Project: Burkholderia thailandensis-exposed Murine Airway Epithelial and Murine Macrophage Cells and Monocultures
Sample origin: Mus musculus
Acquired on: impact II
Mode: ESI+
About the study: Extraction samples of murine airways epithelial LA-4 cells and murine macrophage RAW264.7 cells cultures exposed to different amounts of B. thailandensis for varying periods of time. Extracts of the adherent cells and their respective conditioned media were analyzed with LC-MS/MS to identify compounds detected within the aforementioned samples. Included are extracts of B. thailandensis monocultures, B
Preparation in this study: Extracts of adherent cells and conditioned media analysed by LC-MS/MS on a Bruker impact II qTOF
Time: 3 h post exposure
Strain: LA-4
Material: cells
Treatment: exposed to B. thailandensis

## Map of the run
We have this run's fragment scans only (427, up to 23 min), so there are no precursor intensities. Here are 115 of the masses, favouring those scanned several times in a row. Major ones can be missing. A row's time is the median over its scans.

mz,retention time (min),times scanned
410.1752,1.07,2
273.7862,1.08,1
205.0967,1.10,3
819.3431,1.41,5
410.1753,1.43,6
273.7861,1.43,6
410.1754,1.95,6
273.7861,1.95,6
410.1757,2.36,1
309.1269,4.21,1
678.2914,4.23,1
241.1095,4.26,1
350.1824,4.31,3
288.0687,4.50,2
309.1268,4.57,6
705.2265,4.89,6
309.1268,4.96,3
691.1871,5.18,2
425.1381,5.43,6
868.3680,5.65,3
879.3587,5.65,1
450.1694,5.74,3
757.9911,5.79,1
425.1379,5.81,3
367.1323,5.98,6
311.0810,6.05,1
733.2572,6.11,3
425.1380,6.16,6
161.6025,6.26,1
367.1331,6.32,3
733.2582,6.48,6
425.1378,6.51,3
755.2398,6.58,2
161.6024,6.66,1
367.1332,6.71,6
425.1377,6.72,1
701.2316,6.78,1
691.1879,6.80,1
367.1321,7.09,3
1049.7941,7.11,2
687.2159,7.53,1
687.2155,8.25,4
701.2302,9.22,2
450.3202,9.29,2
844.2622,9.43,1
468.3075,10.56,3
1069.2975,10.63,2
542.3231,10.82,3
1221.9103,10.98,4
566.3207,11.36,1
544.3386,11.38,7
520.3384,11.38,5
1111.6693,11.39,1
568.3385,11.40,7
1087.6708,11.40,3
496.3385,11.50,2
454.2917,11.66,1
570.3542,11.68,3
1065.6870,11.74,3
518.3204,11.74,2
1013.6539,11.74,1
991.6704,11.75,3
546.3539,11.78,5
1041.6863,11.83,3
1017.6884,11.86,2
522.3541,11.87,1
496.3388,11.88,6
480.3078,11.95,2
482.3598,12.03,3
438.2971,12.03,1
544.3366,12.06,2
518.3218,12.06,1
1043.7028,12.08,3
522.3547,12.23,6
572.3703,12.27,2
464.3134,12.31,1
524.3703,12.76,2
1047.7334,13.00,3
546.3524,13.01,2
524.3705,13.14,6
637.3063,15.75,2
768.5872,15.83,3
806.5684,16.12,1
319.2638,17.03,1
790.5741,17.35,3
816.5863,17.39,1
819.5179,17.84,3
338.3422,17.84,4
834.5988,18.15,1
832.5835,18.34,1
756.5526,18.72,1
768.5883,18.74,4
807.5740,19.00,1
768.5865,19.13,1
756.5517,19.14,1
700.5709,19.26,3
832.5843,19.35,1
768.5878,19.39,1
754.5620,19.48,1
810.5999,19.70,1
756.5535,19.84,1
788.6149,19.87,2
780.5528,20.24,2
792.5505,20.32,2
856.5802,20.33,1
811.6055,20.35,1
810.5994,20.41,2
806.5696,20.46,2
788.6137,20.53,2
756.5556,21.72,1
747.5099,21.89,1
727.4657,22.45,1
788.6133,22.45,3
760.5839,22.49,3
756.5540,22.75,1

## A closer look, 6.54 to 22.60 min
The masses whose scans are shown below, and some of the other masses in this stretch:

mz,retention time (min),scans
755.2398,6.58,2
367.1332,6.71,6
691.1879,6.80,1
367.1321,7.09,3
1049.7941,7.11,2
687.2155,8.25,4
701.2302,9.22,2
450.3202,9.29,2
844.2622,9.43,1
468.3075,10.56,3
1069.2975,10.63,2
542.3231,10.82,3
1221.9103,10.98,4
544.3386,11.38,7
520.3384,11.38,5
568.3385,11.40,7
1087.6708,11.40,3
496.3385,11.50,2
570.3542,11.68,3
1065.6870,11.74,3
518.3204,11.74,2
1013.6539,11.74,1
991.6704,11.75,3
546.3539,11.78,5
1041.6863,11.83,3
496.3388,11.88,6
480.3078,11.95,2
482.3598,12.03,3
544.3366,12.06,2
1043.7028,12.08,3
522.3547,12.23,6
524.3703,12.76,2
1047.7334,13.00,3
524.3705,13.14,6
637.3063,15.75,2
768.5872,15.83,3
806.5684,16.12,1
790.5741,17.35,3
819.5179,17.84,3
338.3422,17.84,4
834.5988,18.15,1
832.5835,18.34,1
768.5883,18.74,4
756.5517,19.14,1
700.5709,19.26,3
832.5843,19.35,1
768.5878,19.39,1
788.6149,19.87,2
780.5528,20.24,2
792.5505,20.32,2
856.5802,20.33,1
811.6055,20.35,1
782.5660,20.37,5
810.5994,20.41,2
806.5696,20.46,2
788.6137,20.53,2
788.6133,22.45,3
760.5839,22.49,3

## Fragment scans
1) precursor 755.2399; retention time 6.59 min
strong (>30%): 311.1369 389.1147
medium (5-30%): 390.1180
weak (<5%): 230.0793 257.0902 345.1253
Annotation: Ion formula probably C34H44N4NaO10S2+. Another ion of the same compound would help confirm this.

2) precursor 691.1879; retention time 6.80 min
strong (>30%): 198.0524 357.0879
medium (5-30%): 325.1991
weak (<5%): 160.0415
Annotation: Ion formula C32H36N4NaO8S2+; adduct and structure open.
Fragment ions:
  198.0524 = C10H9NNaO2+

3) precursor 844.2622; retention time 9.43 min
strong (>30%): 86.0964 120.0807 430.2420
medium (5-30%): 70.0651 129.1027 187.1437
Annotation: Small ions: 129.1027 C6H13N2O+, 120.0807 C8H10N+, 86.0964 C5H12N+, 70.0651 C4H8N+. Often a marker: 120.0807 (phenylalanine immonium), 86.0964 (leucine or isoleucine immonium); isomers are possible.

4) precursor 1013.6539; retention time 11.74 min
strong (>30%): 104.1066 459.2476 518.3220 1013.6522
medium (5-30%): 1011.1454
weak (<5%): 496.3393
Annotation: Probably LPC 16:0, C24H50NO7P, as [2M+Na]+. Another ion of the same compound would help confirm this.
Fragment ions:
  104.1066 = C5H14NO+
  1013.6522 = precursor

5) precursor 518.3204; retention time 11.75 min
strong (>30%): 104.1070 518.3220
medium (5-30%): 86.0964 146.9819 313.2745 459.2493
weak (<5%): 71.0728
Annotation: Comes out with scan 4, and together they fit one molecule, C24H50NO7P, as [2M+Na]+ there and [M+Na]+ here. [M+Na]+ of LPC 16:0, C24H50NO7P; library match, given at the level the spectrum supports. The spectrum gives chain length, not branching or attachment site.
Fragment ions:
  86.0964 = C5H12N+
  104.1070 = C5H14NO+
  146.9819 = C2H5NaO4P+
  313.2745 = C19H37O3+
  459.2493 = C21H41NaO7P+ (C3H9N lost)
  518.3220 = precursor

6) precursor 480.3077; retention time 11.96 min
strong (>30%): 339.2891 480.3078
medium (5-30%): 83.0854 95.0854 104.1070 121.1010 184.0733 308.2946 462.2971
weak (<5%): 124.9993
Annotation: Ion formula C23H47NO7P+; adduct and structure open. Class: Glycerophospholipids.
Fragment ions:
  83.0854 = C6H11+
  95.0854 = C7H11+
  104.1070 = C5H14NO+
  121.1010 = C9H13+
  124.9993 = C2H6O4P+
  308.2946 = C20H38NO+ (C3H9O6P lost)
  339.2891 = C21H39O3+ (C2H8NO4P lost)
  462.2971 = C23H45NO6P+ (H2O lost)
  480.3078 = precursor

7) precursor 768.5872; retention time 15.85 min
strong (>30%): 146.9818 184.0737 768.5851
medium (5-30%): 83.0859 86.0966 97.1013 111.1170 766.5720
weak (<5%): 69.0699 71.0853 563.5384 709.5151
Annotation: Probably PC O-36:4, C44H82NO7P, as [M+H]+.
Fragment ions:
  83.0859 = C6H11+
  86.0966 = C5H12N+
  97.1013 = C7H13+
  111.1170 = C8H15+
  563.5384 = C37H71O3+
  709.5151 = C41H74O7P+ (C3H9N lost)
  768.5851 = precursor

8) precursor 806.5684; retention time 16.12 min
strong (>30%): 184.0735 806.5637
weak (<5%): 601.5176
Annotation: Ion formula C46H81NO8P+; adduct and structure open. Class: Glycerophospholipids. This scan alone may not settle the call.
Fragment ions:
  601.5176 = C39H69O4+
  806.5637 = precursor

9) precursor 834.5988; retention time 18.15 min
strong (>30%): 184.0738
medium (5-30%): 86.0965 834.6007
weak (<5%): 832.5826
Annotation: Likely formula C48H84NO8P ([M+H]+, ion C48H85NO8P+).
Fragment ions:
  86.0965 = C5H12N+
  834.6007 = precursor

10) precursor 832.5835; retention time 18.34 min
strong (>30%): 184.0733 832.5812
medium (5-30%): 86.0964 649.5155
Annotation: Likely formula C48H82NO8P ([M+H]+, ion C48H83NO8P+).
Fragment ions:
  86.0964 = C5H12N+
  832.5812 = precursor

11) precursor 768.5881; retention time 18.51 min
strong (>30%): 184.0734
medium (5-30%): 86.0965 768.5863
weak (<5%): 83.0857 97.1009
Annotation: Ion formula C44H83NO7P+; adduct and structure open.
Fragment ions:
  86.0965 = C5H12N+
  97.1009 = C7H13+
  768.5863 = precursor

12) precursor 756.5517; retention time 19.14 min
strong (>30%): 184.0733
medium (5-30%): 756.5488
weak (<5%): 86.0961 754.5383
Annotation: Likely formula C42H78NO8P ([M+H]+, ion C42H79NO8P+).
Fragment ions:
  86.0961 = C5H12N+
  756.5488 = precursor

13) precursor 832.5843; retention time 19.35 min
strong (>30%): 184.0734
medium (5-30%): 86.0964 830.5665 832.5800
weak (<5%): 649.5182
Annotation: Likely formula C48H82NO8P ([M+H]+, ion C48H83NO8P+).
Fragment ions:
  86.0964 = C5H12N+
  832.5800 = precursor

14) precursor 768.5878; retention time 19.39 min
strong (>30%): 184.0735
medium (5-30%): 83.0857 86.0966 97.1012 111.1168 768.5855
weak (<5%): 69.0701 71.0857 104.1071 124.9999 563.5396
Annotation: ether phosphatidylcholine; PC O-36:4; C44H82NO7P; [M+H]+.
Fragment ions:
  83.0857 = C6H11+
  86.0966 = C5H12N+
  97.1012 = C7H13+
  111.1168 = C8H15+
  124.9999 = C2H6O4P+
  768.5855 = precursor

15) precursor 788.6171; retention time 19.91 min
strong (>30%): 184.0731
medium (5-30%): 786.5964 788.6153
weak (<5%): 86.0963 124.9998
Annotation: Likely formula C44H86NO8P ([M+H]+, ion C44H87NO8P+).

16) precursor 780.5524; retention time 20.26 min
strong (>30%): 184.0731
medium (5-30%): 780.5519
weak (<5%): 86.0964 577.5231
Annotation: Likely formula C44H78NO8P ([M+H]+, ion C44H79NO8P+).
Fragment ions:
  86.0964 = C5H12N+
  780.5519 = precursor

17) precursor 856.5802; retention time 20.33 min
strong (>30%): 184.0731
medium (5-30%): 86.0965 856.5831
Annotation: Ion formula probably C50H83NO8P+.
Fragment ions:
  86.0965 = C5H12N+
  856.5831 = precursor

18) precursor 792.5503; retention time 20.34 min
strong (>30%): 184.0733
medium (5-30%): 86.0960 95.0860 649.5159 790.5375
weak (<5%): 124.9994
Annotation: Level 4: C45H79NO8P+.
Fragment ions:
  86.0960 = C5H12N+
  95.0860 = C7H11+
  124.9994 = C2H6O4P+

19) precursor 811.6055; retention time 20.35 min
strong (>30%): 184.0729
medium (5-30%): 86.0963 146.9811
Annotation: Tentatively the lipid PC 38:4 (C46H84NO8P, [M+H]+). The selected precursor is its M+1 isotope peak.

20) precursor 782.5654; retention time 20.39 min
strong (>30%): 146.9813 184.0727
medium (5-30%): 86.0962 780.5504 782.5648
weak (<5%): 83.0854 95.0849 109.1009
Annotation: Ion formula C42H82NNaO8P+; adduct and structure open.
Fragment ions:
  86.0962 = C5H12N+
  146.9813 = C2H5NaO4P+
  782.5648 = precursor

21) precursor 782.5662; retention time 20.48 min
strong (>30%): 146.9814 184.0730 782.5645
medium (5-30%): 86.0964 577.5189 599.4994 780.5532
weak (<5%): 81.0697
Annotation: Ion formula C42H82NNaO8P+; adduct and structure open.
Fragment ions:
  86.0964 = C5H12N+
  146.9814 = C2H5NaO4P+
  577.5189 = C37H69O4+
  599.4994 = C37H68NaO4+ (C5H14NO4P lost)
  782.5645 = precursor

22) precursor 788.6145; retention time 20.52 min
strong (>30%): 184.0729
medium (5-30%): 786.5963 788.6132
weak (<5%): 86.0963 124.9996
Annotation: Likely formula C44H86NO8P ([M+H]+, ion C44H87NO8P+). Class: Glycerophospholipids.
Fragment ions:
  86.0963 = C5H12N+
  788.6132 = precursor

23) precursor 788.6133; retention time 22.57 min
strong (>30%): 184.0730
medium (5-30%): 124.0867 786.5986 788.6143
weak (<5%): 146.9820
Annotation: Likely formula C44H86NO8P ([M+H]+, ion C44H87NO8P+). Class: Glycerophospholipids.

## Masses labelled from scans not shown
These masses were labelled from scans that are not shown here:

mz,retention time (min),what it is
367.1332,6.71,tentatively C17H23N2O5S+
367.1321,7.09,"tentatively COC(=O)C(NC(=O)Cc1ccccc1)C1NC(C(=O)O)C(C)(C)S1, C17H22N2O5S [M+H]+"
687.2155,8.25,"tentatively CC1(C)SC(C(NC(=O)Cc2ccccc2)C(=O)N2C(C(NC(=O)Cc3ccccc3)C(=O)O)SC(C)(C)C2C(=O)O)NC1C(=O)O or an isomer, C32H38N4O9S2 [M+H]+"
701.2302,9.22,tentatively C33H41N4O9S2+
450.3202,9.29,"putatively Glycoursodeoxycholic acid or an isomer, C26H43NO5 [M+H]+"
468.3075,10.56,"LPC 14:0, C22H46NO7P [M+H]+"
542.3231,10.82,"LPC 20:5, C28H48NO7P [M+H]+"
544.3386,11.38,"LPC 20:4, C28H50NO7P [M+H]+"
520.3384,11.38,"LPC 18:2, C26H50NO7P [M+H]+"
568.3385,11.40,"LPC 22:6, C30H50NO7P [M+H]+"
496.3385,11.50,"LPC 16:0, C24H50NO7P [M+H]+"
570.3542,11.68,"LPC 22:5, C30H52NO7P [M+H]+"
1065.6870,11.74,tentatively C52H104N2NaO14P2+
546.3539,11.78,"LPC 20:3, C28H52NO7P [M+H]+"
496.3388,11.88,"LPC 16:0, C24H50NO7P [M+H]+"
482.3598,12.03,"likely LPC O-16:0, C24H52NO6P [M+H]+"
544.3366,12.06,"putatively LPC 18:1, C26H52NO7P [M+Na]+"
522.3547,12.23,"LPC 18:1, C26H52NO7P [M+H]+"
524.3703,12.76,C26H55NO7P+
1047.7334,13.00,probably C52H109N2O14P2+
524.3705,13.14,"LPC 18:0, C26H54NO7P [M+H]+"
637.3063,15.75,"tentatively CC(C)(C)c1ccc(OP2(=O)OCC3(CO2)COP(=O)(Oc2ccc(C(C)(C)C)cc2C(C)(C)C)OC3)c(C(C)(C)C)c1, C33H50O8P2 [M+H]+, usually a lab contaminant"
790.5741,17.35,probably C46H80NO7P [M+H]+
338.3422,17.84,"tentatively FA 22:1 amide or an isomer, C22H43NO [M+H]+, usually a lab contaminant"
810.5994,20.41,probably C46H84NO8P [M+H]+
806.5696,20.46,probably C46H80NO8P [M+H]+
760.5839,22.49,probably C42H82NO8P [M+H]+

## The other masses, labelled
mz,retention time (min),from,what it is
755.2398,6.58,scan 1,tentatively C34H44N4NaO10S2+
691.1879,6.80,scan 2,C32H36N4NaO8S2+
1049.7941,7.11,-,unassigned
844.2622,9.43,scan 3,unassigned
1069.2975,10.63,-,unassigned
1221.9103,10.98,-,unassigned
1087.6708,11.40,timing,probably [2M+H]+ of the molecule that gives 544.3386 (LPC 20:4)
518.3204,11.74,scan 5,"putatively LPC 16:0, C24H50NO7P [M+Na]+"
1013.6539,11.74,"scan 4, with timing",probably [2M+Na]+ of the molecule that gives 518.3204 (putatively LPC 16:0)
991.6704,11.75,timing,probably [2M+H]+ of the molecule that gives 518.3204 (putatively LPC 16:0)
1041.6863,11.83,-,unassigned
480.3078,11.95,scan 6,C23H47NO7P+
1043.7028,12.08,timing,probably [2M+H]+ of the molecule that gives 544.3366 (putatively LPC 18:1)
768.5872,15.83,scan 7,"likely PC O-36:4, C44H82NO7P [M+H]+"
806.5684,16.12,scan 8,probably C46H81NO8P+
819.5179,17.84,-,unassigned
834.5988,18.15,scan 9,probably C48H84NO8P [M+H]+
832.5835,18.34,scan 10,probably C48H82NO8P [M+H]+
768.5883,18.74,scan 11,C44H83NO7P+
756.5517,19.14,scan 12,probably C42H78NO8P [M+H]+
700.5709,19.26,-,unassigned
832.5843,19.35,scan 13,probably C48H82NO8P [M+H]+
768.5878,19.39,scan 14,"PC O-36:4, C44H82NO7P [M+H]+"
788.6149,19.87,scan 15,probably C44H86NO8P [M+H]+
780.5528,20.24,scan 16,probably C44H78NO8P [M+H]+
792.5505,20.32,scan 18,C45H79NO8P+
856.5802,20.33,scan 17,tentatively C50H83NO8P+
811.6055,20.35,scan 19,perhaps an isotope peak of C46H85NO8P+
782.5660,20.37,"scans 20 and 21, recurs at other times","C42H82NNaO8P+ (perhaps background, or a peak's tail)"
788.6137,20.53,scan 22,probably C44H86NO8P [M+H]+
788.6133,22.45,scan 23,probably C44H86NO8P [M+H]+

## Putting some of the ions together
- At 11.38 min, 2 masses probably come from one molecule, LPC 20:4 (C28H50NO7P): 544.3386 [M+H]+ and 1087.6708 [2M+H]+.
- At 11.74 min, 3 masses probably come from one molecule, putatively LPC 16:0 (C24H50NO7P): 518.3204 [M+Na]+, 991.6704 [2M+H]+ and 1013.6539 [2M+Na]+.
- At 12.06 min, 2 masses probably come from one molecule, putatively LPC 18:1 (C26H52NO7P): 544.3366 [M+Na]+ and 1043.7028 [2M+H]+.